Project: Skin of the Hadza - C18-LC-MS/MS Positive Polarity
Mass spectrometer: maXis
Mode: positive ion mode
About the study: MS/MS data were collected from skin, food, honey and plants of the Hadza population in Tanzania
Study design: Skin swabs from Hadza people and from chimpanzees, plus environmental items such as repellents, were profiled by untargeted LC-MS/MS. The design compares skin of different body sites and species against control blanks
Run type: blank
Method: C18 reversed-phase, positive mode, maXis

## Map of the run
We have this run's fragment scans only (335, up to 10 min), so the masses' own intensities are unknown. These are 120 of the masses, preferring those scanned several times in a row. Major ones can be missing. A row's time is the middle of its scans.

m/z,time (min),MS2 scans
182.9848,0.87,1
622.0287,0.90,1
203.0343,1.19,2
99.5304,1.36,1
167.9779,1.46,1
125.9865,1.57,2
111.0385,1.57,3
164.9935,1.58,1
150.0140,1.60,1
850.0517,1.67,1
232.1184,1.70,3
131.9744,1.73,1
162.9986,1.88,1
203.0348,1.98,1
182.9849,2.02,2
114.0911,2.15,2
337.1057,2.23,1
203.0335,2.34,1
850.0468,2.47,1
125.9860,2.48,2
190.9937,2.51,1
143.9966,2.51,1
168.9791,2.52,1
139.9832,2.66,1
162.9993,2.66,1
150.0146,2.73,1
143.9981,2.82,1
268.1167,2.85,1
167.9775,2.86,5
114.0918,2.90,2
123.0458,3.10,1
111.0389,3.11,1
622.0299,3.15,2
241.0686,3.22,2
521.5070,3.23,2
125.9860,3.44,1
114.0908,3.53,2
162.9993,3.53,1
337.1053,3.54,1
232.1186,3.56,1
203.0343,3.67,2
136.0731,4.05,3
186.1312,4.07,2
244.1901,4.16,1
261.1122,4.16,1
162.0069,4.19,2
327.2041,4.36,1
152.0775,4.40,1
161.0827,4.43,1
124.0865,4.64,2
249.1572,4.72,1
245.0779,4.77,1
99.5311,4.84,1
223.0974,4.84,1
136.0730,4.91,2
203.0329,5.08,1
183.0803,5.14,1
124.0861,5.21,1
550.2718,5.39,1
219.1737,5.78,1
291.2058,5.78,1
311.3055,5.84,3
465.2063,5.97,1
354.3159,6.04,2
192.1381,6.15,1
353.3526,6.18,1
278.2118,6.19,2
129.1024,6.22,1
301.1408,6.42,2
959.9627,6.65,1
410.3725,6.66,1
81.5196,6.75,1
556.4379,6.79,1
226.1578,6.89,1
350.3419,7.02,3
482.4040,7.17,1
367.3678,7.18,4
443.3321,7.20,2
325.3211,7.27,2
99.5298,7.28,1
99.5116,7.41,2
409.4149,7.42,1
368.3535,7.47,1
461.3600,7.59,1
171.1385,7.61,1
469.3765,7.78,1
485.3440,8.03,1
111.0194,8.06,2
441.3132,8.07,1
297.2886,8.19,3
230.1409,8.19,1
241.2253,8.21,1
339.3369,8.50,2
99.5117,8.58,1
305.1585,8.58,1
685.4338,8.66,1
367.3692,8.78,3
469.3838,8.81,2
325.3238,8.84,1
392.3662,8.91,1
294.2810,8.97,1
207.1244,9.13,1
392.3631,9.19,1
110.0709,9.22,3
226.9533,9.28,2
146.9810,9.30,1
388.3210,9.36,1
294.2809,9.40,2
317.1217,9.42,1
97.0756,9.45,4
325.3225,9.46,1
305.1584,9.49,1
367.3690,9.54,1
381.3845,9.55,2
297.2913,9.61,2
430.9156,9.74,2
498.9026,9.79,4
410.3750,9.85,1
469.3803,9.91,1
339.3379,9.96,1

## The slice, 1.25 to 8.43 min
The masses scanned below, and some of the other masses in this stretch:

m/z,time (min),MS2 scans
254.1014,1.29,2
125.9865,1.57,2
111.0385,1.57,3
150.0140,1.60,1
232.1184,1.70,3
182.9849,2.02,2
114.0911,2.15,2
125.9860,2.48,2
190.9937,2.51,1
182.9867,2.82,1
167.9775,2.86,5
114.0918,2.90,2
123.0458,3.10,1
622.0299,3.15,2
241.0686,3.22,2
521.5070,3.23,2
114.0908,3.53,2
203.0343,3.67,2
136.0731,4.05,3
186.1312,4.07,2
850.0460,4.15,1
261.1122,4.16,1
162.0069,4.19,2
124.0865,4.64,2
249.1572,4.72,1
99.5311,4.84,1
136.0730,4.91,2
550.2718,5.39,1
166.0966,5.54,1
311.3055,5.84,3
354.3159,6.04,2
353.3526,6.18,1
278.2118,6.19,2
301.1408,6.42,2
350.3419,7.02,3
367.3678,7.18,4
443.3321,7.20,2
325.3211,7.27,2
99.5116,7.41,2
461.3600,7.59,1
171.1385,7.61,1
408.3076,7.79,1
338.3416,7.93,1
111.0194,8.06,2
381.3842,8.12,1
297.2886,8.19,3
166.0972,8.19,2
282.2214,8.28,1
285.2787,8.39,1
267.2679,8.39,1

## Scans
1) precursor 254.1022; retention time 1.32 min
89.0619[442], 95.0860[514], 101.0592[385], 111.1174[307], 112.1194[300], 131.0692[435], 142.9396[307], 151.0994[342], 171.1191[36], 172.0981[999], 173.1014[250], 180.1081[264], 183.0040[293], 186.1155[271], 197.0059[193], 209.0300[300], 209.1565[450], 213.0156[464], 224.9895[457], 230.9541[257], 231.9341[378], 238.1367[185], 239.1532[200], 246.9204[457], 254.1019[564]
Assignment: Best ion formula, uncertain: C12H16NO5+. This spectrum alone may not be enough to confirm it. Much of the strong signal is not assigned to this ion.

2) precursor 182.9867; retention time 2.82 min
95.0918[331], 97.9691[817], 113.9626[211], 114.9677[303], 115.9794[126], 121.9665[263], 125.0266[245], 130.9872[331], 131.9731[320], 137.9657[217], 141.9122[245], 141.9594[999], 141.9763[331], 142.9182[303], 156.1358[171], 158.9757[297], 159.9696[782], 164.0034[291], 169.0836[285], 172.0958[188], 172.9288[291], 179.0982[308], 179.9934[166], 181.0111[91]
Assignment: Reads as inorganic or metal-containing ion. A better scan would help confirm this.

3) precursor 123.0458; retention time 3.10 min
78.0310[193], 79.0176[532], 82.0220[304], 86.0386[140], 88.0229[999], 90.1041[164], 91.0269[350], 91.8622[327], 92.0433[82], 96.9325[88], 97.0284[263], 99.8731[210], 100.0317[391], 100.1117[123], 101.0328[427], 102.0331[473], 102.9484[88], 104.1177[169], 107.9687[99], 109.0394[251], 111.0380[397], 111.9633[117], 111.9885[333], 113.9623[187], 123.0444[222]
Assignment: Unknown.

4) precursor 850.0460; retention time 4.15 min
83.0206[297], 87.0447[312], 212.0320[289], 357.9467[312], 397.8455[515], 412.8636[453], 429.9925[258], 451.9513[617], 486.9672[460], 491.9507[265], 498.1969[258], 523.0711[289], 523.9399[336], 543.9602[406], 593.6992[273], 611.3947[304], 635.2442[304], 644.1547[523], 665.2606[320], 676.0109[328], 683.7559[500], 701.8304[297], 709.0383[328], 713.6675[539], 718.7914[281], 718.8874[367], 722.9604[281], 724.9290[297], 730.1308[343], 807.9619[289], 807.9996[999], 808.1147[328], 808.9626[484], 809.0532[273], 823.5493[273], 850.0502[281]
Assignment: Mass differences fit C3H6 to 807.9996.

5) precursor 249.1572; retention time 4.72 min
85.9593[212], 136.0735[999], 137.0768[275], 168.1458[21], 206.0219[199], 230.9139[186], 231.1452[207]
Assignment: Candidate ion formulas, none certain: C9H21N4O4+ 0.15. Mass differences fit H2O to 231.1452.

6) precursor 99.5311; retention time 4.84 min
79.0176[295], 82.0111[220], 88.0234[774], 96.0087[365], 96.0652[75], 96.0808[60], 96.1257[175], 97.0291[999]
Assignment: No annotation.

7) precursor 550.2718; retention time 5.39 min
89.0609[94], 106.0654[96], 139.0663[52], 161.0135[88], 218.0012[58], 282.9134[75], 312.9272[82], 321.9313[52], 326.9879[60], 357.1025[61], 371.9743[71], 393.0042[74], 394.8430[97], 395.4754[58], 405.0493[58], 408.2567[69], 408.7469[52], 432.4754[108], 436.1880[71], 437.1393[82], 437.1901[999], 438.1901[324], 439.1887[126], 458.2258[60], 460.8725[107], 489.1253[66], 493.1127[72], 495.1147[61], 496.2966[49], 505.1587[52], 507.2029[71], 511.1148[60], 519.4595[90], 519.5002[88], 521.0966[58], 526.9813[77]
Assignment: Unassigned.

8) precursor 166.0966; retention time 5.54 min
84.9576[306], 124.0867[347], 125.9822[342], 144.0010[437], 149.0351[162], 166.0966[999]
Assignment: Best ion formula, uncertain: C8H12N3O+. A better scan would help confirm this.

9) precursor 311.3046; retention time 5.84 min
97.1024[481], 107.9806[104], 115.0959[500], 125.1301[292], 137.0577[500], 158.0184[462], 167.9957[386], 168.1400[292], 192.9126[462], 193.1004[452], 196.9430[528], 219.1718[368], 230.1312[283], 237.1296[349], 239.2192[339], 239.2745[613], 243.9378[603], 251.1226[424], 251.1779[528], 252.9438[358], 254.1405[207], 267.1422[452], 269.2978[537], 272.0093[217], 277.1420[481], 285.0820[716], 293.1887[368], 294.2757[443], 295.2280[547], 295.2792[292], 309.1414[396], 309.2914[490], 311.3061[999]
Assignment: Best ion formula, uncertain: C19H39N2O+. A better scan would help confirm this. Much of the strong signal is not assigned to this ion.

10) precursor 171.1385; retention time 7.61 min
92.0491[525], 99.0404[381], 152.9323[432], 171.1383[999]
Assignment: Ion C10H19O2+, likely [M+H]+ of C10H18O2; structure open.

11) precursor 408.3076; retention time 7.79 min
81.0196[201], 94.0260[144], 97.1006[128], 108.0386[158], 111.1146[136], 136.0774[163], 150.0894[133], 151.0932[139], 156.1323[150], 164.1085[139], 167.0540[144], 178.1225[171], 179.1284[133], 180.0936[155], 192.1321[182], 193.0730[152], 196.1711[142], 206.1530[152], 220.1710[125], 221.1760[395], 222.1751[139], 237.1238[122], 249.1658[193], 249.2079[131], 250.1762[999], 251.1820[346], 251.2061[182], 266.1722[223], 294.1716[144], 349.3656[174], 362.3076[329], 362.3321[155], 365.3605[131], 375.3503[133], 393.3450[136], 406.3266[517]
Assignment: No annotation.

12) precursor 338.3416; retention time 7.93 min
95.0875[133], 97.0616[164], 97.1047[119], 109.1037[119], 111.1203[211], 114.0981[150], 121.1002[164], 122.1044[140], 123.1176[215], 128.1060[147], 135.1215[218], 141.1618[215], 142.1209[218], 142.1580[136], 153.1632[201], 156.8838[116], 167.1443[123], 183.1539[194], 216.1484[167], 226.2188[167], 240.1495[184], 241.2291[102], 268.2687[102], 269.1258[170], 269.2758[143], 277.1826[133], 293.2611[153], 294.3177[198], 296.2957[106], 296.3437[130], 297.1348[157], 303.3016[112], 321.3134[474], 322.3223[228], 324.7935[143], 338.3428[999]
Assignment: Best ion formula, uncertain: C22H44NO+.

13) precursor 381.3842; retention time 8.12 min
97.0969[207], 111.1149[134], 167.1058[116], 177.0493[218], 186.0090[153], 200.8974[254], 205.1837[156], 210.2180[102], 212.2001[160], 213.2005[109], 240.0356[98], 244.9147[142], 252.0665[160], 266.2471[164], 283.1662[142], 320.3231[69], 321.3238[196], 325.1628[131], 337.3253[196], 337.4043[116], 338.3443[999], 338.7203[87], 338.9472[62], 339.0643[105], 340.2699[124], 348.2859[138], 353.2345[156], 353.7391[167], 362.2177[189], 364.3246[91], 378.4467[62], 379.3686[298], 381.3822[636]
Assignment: Candidate ion formulas, none certain: C24H49N2O+ 0.23.

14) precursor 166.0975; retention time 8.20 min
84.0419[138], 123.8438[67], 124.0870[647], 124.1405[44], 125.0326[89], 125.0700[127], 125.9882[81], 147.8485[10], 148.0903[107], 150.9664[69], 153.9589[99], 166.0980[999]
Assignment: Ion C8H12N3O+, likely [M+H]+ of C8H11N3O; structure open. A better scan would help confirm this.
Peak formulas, by exact mass: 166.0980: precursor | 125.0700: C6H9N2O+ (loss of C2H3N) | 124.0870: C6H10N3+ (loss of C2H2O)

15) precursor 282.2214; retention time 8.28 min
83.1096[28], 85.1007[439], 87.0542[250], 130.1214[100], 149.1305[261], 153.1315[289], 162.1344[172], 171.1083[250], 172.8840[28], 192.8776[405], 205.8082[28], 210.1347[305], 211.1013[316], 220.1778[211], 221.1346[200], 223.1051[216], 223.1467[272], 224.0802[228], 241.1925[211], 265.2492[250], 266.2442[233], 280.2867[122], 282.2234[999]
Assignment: Mass differences fit C3H9N to 223.1467.

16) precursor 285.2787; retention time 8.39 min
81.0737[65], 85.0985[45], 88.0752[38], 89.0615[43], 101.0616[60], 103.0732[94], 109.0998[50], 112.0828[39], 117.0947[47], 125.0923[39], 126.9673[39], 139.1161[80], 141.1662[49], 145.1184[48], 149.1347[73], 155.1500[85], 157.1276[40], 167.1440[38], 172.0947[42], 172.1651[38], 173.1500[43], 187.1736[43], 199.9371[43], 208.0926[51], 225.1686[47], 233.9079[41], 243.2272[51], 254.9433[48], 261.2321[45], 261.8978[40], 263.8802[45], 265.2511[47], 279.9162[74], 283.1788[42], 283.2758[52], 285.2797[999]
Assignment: Best ion formula, uncertain: C18H37O2+. A better scan would help confirm this.

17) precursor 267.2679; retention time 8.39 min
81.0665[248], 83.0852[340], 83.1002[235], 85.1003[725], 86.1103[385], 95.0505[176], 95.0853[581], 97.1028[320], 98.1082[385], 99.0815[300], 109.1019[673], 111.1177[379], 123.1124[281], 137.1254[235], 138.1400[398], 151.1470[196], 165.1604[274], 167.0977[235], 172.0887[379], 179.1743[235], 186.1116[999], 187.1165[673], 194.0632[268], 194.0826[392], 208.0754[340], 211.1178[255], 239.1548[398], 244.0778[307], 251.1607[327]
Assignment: Best ion formula, uncertain: C18H35O+. Much of the strong signal is not assigned to this ion.

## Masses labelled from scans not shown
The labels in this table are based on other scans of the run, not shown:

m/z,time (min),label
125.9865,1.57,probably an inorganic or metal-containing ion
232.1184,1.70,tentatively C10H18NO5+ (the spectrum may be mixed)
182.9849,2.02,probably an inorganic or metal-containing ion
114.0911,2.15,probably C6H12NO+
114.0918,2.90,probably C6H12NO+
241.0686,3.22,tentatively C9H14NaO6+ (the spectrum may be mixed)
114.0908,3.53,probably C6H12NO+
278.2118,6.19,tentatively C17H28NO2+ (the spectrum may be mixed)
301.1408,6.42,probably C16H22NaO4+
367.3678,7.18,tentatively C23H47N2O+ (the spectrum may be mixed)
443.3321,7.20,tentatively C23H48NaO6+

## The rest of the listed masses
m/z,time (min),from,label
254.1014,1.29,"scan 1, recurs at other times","tentatively C12H16NO5+ (the spectrum may be mixed) (perhaps background, or a peak's tail)"
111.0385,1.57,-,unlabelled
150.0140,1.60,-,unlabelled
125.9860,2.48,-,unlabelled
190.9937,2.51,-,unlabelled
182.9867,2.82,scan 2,probably an inorganic or metal-containing ion
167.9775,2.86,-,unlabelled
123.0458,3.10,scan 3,unlabelled
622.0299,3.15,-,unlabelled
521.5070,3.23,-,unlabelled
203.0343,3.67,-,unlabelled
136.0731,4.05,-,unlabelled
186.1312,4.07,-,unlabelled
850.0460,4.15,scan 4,unlabelled
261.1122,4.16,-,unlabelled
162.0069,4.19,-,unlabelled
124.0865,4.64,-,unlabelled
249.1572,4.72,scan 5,unlabelled
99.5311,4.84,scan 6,unlabelled
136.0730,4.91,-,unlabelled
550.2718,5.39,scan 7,unlabelled
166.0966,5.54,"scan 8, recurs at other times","tentatively C8H12N3O+ (perhaps background, or a peak's tail)"
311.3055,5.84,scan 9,tentatively C19H39N2O+ (the spectrum may be mixed)
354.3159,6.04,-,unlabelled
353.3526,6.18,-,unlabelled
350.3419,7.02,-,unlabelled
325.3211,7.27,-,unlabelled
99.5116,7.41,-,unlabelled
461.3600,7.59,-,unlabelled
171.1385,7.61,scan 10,probably C10H18O2 [M+H]+
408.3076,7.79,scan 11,unlabelled
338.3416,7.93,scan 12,tentatively C22H44NO+
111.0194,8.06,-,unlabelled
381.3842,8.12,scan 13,unlabelled
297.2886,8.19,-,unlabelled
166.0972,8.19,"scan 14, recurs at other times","probably C8H11N3O [M+H]+ (perhaps background, or a peak's tail)"
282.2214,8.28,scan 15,unlabelled
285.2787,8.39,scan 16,tentatively C18H37O2+
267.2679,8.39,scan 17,tentatively C18H35O+ (the spectrum may be mixed)